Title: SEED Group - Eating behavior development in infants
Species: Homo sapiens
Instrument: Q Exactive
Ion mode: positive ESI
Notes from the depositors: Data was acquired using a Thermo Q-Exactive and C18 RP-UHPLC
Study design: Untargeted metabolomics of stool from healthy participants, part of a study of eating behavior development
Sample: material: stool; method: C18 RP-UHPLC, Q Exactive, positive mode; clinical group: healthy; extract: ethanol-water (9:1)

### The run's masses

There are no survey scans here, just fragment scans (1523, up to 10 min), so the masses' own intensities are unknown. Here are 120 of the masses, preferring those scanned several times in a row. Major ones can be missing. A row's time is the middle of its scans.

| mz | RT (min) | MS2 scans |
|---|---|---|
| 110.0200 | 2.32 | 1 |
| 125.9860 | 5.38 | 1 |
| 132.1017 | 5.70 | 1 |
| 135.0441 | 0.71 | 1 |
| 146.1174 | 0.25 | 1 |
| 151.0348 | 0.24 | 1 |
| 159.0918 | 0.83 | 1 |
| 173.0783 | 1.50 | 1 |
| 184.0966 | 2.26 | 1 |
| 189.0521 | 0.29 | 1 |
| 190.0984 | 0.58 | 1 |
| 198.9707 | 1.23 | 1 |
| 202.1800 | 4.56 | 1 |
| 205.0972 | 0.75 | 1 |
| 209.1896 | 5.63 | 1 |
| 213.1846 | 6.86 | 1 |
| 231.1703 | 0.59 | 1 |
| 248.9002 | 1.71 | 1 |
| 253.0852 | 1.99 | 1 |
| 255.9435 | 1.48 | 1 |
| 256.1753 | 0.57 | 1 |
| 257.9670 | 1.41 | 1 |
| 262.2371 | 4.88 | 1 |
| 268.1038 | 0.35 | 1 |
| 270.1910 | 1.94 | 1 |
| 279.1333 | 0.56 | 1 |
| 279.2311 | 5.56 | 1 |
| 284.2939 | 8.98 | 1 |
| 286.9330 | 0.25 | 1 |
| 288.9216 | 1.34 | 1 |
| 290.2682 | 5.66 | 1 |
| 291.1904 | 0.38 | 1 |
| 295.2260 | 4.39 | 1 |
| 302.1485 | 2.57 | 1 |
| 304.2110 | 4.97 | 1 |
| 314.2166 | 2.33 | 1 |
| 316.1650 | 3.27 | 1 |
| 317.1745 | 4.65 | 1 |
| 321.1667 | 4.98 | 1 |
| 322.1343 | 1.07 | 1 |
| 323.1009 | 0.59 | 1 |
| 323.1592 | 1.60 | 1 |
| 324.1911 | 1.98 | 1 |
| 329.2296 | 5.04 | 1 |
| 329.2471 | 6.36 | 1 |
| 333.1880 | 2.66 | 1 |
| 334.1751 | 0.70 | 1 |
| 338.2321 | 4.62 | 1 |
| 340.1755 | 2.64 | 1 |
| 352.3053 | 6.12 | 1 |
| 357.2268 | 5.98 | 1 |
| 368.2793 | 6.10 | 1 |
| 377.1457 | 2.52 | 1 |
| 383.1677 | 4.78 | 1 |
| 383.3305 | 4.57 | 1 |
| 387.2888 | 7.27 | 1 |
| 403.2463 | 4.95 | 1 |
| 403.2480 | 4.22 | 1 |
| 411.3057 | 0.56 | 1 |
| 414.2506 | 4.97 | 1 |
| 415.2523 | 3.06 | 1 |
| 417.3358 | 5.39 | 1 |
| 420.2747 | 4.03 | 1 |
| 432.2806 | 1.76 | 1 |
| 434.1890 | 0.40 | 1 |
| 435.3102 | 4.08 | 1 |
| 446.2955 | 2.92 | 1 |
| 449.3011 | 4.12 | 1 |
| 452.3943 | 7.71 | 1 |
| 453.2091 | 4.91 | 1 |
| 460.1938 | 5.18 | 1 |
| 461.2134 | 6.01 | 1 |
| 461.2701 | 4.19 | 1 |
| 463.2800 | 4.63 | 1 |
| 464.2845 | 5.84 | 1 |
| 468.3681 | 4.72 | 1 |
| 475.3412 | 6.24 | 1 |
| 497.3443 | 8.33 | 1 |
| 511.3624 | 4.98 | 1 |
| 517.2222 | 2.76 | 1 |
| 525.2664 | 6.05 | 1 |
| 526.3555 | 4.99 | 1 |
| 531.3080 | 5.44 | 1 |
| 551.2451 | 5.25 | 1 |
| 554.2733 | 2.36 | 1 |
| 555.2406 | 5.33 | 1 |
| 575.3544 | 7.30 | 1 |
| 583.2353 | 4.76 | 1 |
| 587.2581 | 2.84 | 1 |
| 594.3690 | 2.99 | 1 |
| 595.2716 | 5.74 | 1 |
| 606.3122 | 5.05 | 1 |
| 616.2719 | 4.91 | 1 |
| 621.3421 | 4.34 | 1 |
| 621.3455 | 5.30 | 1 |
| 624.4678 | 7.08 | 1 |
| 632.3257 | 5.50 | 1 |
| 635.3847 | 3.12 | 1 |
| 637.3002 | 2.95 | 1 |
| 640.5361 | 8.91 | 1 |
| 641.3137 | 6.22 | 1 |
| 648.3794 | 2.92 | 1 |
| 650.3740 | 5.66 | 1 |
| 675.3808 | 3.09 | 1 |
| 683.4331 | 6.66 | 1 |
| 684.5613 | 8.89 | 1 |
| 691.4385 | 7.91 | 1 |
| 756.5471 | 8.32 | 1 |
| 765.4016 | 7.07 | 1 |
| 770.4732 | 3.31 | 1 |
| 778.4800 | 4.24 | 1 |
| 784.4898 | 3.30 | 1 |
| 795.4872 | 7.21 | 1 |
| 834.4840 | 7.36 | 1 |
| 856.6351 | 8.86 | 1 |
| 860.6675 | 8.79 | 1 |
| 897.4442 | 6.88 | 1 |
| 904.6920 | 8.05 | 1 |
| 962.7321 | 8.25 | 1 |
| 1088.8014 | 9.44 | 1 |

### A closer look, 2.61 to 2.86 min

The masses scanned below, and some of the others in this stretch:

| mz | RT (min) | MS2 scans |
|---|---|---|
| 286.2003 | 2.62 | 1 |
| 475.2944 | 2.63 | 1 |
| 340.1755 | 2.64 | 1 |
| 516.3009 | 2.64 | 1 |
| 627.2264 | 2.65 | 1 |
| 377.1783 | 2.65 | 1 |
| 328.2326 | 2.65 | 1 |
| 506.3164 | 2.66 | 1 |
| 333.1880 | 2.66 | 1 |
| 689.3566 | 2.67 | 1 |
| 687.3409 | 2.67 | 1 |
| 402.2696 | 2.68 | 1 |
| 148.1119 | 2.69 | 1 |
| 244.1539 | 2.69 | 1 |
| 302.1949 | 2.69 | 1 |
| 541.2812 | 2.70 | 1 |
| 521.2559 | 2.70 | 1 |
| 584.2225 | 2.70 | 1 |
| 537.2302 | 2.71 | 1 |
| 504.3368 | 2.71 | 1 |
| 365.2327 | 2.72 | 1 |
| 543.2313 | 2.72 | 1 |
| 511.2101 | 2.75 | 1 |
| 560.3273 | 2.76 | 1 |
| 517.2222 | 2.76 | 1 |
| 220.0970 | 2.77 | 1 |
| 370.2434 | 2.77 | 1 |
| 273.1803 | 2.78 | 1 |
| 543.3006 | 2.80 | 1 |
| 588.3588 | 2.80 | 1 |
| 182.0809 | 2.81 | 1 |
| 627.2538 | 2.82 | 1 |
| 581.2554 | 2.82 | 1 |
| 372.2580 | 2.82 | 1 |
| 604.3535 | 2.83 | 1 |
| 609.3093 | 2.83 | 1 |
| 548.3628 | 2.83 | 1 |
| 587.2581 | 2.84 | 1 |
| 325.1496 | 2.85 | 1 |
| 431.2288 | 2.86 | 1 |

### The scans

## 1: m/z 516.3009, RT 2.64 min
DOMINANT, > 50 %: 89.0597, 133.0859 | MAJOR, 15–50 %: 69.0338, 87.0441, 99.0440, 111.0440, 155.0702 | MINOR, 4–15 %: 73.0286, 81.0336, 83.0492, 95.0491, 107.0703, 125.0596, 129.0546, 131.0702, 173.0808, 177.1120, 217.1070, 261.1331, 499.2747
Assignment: Tentative composition C22H46NO12+.
Assigned peaks: 499.2747 C22H43O12+; 261.1331 C12H21O6+; 217.1070 C10H17O5+; 177.1120 C8H17O4+; 173.0808 C8H13O4+; 155.0702 C8H11O3+; 131.0702 C6H11O3+; 129.0546 C6H9O3+; 125.0596 C7H9O2+; 111.0440 C6H7O2+; 107.0703 C4H11O3+; 99.0440 C5H7O2+; 95.0491 C6H7O+; 89.0597 C4H9O2+; 87.0441 C4H7O2+; 83.0492 C5H7O+; 81.0336 C5H5O+; 73.0286 C3H5O2+; 69.0338 C4H5O+
Chance of each structure for C22H42O12 [M+NH4]+: OCCOCCOCCOCCOC1COC2C(OCCOCCOCCOCCO)COC12 (0.28); O=C(CCCCC(=O)OCCOCCOCCOCCO)OCCOCCOCCOCCO (0.06); OCCOCCOCCOCCOCCOC1COC2C(OCCOCCOCCO)COC12 (in silico) (0.03); something else (0.63)

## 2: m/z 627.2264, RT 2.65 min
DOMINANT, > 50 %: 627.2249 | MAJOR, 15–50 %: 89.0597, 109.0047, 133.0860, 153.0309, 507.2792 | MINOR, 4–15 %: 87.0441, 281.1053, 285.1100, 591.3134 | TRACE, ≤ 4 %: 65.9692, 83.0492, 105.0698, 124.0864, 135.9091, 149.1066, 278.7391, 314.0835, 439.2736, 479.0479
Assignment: By mass alone: 149.1066 C9H13N2+, 124.0864 C6H10N3+, 105.0698 C8H9+, 89.0597 C4H9O2+, 87.0441 C4H7O2+, 83.0492 C5H7O+.

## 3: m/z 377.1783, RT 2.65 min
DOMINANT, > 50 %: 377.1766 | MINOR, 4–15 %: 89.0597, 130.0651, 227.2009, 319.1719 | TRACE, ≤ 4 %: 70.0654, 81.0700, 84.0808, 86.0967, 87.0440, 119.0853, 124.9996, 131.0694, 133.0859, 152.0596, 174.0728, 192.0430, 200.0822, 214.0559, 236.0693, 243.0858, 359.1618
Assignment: By mass alone: 130.0651 C9H8N+, 119.0853 C9H11+, 89.0597 C4H9O2+, 87.0440 C4H7O2+, 86.0967 C5H12N+, 84.0808 C5H10N+, 81.0700 C6H9+, 70.0654 C4H8N+.

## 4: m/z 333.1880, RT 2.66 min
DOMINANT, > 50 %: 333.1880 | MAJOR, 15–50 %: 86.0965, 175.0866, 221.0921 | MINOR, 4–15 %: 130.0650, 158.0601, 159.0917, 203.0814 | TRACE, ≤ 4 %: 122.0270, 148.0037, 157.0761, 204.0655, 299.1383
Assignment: By mass alone: 130.0650 C9H8N+, 86.0965 C5H12N+.

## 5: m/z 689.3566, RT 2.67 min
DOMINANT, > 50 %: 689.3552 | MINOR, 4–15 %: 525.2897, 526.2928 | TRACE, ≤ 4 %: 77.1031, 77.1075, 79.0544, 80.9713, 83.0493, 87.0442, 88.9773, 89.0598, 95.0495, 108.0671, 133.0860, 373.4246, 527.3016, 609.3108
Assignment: By mass alone: 95.0495 C6H7O+, 89.0598 C4H9O2+, 87.0442 C4H7O2+, 83.0493 C5H7O+, 79.0544 C6H7+. Ranked ion formulas (unconfirmed): C34H57O12S+ 0.08.

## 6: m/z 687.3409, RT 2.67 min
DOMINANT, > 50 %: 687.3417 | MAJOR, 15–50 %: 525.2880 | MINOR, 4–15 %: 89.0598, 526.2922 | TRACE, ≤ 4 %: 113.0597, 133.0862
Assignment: Ion C28H56NaO17+, likely [M+Na]+ of C28H56O17; structure open.
Assigned peaks: 687.3417 precursor; 525.2880 C22H46NaO12+; 113.0597 C6H9O2+; 89.0598 C4H9O2+
Chance of each structure for C28H56O17 [M+Na]+: OCCOCCOCCOCCOCCOCCOCCOCCOCCOCCOCCOC1OC(CO)C(O)C(O)C1O (in silico) (0.18); something else (0.82)

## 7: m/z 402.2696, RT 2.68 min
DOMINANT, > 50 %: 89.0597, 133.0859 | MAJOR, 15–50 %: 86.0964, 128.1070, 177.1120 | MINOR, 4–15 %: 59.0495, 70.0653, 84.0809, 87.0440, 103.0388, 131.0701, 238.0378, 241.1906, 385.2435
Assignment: Likely COCCOCCOCCOCCOCCOCCOCCOCCO (C17H36O9, [M+NH4]+). Class: Organooxygen compounds. This scan alone may not settle the call.
Assigned peaks: 385.2435 C17H37O9+; 177.1120 C8H17O4+; 131.0701 C6H11O3+; 103.0388 C4H7O3+; 89.0597 C4H9O2+; 87.0440 C4H7O2+; 59.0495 C3H7O+
Chance of each structure for C17H36O9 [M+NH4]+: COCCOCCOCCOCCOCCOCCOCCOCCO (0.72); something else (0.28)

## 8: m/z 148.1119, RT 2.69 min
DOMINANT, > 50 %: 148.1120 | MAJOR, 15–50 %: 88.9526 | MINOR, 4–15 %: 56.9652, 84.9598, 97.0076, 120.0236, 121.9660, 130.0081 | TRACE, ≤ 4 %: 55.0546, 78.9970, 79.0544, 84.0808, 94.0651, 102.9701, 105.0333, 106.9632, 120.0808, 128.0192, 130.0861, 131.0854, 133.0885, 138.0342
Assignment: Tentative composition C10H14N+.

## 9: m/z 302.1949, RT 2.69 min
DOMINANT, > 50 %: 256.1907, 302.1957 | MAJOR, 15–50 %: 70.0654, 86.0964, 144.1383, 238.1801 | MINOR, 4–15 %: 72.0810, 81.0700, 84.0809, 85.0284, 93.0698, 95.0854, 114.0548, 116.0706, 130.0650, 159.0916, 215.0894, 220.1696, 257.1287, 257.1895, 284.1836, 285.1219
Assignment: Tentative composition C15H28NO5+.
Assigned peaks: 302.1957 precursor; 256.1907 C14H26NO3+; 238.1801 C14H24NO2+; 220.1696 C14H22NO+; 144.1383 C8H18NO+; 130.0650 C9H8N+; 116.0706 C5H10NO2+; 114.0548 C5H8NO2+; 95.0854 C7H11+; 93.0698 C7H9+; 86.0964 C5H12N+; 85.0284 C4H5O2+; 84.0809 C5H10N+; 81.0700 C6H9+; 72.0810 C4H10N+; 70.0654 C4H8N+

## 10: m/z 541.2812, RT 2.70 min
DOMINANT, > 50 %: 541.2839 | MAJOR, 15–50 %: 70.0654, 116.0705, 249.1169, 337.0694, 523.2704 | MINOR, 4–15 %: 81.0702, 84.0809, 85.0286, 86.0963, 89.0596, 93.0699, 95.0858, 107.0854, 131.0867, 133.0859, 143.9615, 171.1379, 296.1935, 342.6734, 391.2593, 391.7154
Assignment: Mass differences fit H2O to 523.2704. By mass alone: 171.1379 C10H19O2+, 116.0705 C5H10NO2+, 107.0854 C8H11+, 95.0858 C7H11+, 93.0699 C7H9+, 89.0596 C4H9O2+, 86.0963 C5H12N+, 85.0286 C4H5O2+, 84.0809 C5H10N+, 81.0702 C6H9+, 70.0654 C4H8N+.

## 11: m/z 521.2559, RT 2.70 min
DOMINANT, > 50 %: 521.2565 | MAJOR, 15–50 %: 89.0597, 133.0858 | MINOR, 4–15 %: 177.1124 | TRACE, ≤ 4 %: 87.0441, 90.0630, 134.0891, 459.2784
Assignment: Ion C22H42NaO12+, likely [M+Na]+ of C22H42O12; structure open. Another ion of the same compound would help confirm this.
Assigned peaks: 521.2565 precursor; 177.1124 C8H17O4+; 89.0597 C4H9O2+; 87.0441 C4H7O2+

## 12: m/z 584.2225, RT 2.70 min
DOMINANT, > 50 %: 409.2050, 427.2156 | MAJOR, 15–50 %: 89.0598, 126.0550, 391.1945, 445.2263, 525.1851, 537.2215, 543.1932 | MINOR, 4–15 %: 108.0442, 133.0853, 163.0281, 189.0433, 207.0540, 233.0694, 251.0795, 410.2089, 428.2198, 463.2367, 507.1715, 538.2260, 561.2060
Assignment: By mass alone: 126.0550 C6H8NO2+, 108.0442 C6H6NO+, 89.0598 C4H9O2+.

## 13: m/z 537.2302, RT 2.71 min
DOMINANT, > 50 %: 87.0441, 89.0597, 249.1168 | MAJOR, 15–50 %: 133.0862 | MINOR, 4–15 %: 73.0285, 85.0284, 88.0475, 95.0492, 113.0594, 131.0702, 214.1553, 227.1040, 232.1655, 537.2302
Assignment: Appears at about the same time as scan 11, and together they fit one molecule, C22H42O12, as [M+Na]+ there and [M+K]+ here. That would make the ion C22H42KO12+.
Assigned peaks: 537.2302 precursor; 227.1040 C10H20KO3+; 131.0702 C6H11O3+; 113.0594 C6H9O2+; 95.0492 C6H7O+; 89.0597 C4H9O2+; 87.0441 C4H7O2+; 85.0284 C4H5O2+; 73.0285 C3H5O2+

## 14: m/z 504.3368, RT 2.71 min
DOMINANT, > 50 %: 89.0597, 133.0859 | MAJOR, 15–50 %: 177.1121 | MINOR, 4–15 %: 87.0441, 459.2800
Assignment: [M+NH4]+ of C22H46O11; best candidate, uncertain: CCOCCOCCOCCOCCOCCOCCOCCOCCOCCOCCO. Class: Organooxygen compounds.
Assigned peaks: 459.2800 C20H43O11+; 177.1121 C8H17O4+; 89.0597 C4H9O2+; 87.0441 C4H7O2+
Chance of each structure for C22H46O11 [M+NH4]+: CCOCCOCCOCCOCCOCCOCCOCCOCCOCCOCCO (0.64); OCCOCCOCCOCCOCCCCOCCOCCOCCOCCOCCO (0.03); something else (0.33)

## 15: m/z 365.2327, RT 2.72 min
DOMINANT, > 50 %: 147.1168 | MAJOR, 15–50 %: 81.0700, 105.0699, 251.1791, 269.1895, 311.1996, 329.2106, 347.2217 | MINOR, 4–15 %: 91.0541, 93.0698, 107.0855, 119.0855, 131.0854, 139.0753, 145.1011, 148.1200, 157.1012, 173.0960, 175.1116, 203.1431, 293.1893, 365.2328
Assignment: Ion C21H33O5+, likely [M+H]+ of C21H32O5; structure open.
Assigned peaks: 365.2328 precursor; 347.2217 C21H31O4+; 329.2106 C21H29O3+; 311.1996 C21H27O2+; 293.1893 C21H25O+; 269.1895 C19H25O+; 251.1791 C19H23+; 203.1431 C14H19O+; 175.1116 C12H15O+; 173.0960 C12H13O+; 157.1012 C12H13+; 147.1168 C11H15+; 145.1011 C11H13+; 139.0753 C8H11O2+; 131.0854 C10H11+; 119.0855 C9H11+; 107.0855 C8H11+; 105.0699 C8H9+; 93.0698 C7H9+; 91.0541 C7H7+; 81.0700 C6H9+
Chance of each structure for C21H32O5 [M+H]+: CC12CCC(O)CC1=CC=C1C2C(O)CC2(C)C1CCC2(O)C(O)CO (0.20); CC12C(=CC(=O)CC1O)CCC1C2CCC2(C)C1CCC2(O)C(O)CO (0.03); something else (0.77)

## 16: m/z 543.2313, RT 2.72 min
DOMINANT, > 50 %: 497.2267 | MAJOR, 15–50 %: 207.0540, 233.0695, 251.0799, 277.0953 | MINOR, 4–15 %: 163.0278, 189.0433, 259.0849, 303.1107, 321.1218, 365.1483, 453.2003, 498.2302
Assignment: Tentative composition C26H36N2NaO9+. Another ion of the same compound would help confirm this.
Assigned peaks: 497.2267 C25H34N2NaO7+; 365.1483 C19H22N2NaO4+; 321.1218 C17H18N2NaO3+; 303.1107 C17H16N2NaO2+; 277.0953 C15H14N2NaO2+; 259.0849 C15H12N2NaO+; 251.0799 C13H12N2NaO2+

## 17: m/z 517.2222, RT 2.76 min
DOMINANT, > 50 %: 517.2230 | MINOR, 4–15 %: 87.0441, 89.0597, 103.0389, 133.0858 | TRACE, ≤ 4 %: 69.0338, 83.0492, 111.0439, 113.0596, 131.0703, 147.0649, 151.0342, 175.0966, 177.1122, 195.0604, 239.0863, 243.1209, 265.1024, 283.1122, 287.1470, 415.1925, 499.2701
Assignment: By mass alone: 131.0703 C6H11O3+, 113.0596 C6H9O2+, 111.0439 C6H7O2+, 103.0389 C4H7O3+, 89.0597 C4H9O2+, 87.0441 C4H7O2+, 83.0492 C5H7O+, 69.0338 C4H5O+. Ranked ion formulas (unconfirmed): C19H37N2O14+ 0.35.

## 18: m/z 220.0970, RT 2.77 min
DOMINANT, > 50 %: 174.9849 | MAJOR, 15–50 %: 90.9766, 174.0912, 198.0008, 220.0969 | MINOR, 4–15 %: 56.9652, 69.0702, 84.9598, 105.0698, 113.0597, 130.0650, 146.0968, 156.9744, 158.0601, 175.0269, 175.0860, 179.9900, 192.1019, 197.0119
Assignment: Tentative composition C12H14NO3+. This scan alone may not settle the call. Some main peaks are unassigned, so the spectrum may be mixed.

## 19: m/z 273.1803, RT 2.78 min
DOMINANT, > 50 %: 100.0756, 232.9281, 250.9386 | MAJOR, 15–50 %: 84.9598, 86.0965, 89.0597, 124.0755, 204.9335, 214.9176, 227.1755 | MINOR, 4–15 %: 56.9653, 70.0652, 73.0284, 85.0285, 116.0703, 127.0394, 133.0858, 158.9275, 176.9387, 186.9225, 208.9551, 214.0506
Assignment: Tentative composition C13H25N2O4+. Class: Carboxylic acids and derivatives.
Assigned peaks: 227.1755 C12H23N2O2+; 127.0394 C6H7O3+; 124.0755 C7H10NO+; 116.0703 C5H10NO2+; 100.0756 C5H10NO+; 89.0597 C4H9O2+; 86.0965 C5H12N+; 85.0285 C4H5O2+; 73.0284 C3H5O2+; 70.0652 C4H8N+

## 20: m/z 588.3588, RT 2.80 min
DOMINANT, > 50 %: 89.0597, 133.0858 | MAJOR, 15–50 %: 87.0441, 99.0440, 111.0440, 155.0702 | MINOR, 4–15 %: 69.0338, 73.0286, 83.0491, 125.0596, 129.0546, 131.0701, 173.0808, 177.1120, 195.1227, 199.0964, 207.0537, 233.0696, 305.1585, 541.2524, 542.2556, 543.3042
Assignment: Ion C26H54NO13+, likely [M+NH4]+ of C26H50O13; structure open.
Assigned peaks: 305.1585 C14H25O7+; 199.0964 C10H15O4+; 195.1227 C8H19O5+; 177.1120 C8H17O4+; 173.0808 C8H13O4+; 155.0702 C8H11O3+; 131.0701 C6H11O3+; 129.0546 C6H9O3+; 125.0596 C7H9O2+; 111.0440 C6H7O2+; 99.0440 C5H7O2+; 89.0597 C4H9O2+; 87.0441 C4H7O2+; 83.0491 C5H7O+; 73.0286 C3H5O2+; 69.0338 C4H5O+

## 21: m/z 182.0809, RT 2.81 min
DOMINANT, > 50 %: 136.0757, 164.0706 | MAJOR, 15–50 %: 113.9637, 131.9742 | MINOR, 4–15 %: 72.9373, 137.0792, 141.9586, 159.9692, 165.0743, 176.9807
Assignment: Ion C9H12NO3+, likely [M+H]+ of C9H11NO3; structure open.
Assigned peaks: 164.0706 C9H10NO2+; 136.0757 C8H10NO+

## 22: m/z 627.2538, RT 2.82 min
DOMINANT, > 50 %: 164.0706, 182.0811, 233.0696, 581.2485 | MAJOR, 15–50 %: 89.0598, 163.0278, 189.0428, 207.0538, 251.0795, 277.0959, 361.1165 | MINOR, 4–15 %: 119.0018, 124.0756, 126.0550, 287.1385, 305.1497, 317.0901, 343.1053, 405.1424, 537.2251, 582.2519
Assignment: Mass differences fit CH2O2 to 581.2485. By mass alone: 126.0550 C6H8NO2+, 124.0756 C7H10NO+, 89.0598 C4H9O2+.

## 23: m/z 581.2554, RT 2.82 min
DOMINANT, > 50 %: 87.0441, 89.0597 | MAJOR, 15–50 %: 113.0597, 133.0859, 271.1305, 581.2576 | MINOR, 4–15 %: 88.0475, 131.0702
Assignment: By mass alone: 131.0702 C6H11O3+, 113.0597 C6H9O2+, 89.0597 C4H9O2+, 87.0441 C4H7O2+.

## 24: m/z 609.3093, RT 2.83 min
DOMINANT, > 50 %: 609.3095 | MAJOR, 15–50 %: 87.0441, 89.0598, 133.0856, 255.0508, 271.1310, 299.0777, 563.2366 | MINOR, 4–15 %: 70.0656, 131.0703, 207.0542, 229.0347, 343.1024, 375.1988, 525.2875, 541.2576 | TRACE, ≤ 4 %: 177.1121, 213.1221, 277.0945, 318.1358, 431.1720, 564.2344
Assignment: By mass alone: 131.0703 C6H11O3+, 89.0598 C4H9O2+, 87.0441 C4H7O2+, 70.0656 C4H8N+.

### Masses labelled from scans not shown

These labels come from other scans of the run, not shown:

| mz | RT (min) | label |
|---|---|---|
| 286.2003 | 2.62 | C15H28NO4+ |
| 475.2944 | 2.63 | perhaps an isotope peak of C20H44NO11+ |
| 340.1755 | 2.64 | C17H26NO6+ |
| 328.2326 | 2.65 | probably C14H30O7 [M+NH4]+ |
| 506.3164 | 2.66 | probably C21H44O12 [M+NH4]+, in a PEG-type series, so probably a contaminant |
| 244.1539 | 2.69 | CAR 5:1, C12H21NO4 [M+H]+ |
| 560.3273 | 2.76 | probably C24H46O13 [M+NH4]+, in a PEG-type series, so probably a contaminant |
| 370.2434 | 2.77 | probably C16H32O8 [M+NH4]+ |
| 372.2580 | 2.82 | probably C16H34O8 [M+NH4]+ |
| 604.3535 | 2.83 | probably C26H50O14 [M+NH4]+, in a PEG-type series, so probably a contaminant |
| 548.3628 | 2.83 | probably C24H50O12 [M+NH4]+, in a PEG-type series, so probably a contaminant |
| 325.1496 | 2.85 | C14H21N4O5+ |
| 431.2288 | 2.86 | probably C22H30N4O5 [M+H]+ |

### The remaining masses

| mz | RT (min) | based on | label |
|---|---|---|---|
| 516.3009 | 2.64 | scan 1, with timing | probably [M+NH4]+ of the molecule that gives 521.2559 (C22H42O12) |
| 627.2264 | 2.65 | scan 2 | not assigned |
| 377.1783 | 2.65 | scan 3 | not assigned |
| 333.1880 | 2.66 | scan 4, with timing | probably [M+Na]+ of the molecule that gives 328.2326 (C14H30O7) |
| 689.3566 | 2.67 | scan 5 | not assigned |
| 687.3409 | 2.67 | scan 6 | probably C28H56O17 [M+Na]+ |
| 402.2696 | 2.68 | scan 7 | likely COCCOCCOCCOCCOCCOCCOCCOCCO, C17H36O9 [M+NH4]+, usually a lab contaminant |
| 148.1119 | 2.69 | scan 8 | tentatively C10H14N+ |
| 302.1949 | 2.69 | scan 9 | tentatively C15H28NO5+ |
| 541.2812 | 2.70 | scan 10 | not assigned |
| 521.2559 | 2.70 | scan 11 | probably C22H42O12 [M+Na]+ |
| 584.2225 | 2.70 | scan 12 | not assigned |
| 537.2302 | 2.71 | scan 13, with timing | probably [M+K]+ of the molecule that gives 521.2559 (C22H42O12) |
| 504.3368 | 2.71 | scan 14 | tentatively CCOCCOCCOCCOCCOCCOCCOCCOCCOCCOCCO, C22H46O11 [M+NH4]+, usually a lab contaminant |
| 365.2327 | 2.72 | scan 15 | probably C21H32O5 [M+H]+ |
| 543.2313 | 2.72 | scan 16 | tentatively C26H36N2NaO9+ |
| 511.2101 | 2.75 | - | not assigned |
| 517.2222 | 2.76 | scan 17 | not assigned |
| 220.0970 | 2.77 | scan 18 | tentatively C12H14NO3+ (the spectrum may be mixed) |
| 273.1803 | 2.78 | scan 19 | tentatively C13H25N2O4+ |
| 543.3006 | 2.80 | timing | probably [M+H]+ of the molecule that gives 560.3273 (C24H46O13), in a PEG-type series, so probably a contaminant |
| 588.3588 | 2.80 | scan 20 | probably C26H50O13 [M+NH4]+ |
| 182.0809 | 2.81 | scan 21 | probably C9H11NO3 [M+H]+ |
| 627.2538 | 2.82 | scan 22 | not assigned |
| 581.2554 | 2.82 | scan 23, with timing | probably [M+K]+ of the molecule that gives 560.3273 (C24H46O13), in a PEG-type series, so probably a contaminant |
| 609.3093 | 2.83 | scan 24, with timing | probably [M+Na]+ of the molecule that gives 604.3535 (C26H50O14), in a PEG-type series, so probably a contaminant |
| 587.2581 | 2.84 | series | likely a PEG-type polymer or detergent, in a series with steps of C2H4O |

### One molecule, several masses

- At 2.65 min, 2 masses probably come from one molecule, C14H30O7: 328.2326 [M+NH4]+ and 333.1880 [M+Na]+.
- At 2.70 min, 3 masses probably come from one molecule, C22H42O12: 521.2559 [M+Na]+, 516.3009 [M+NH4]+ and 537.2302 [M+K]+.
- At 2.76 min, 3 masses probably come from one molecule, C24H46O13, in a PEG-type series, so probably a contaminant: 560.3273 [M+NH4]+, 543.3006 [M+H]+ and 581.2554 [M+K]+.
- At 2.83 min, 2 masses probably come from one molecule, C26H50O14, in a PEG-type series, so probably a contaminant: 604.3535 [M+NH4]+ and 609.3093 [M+Na]+.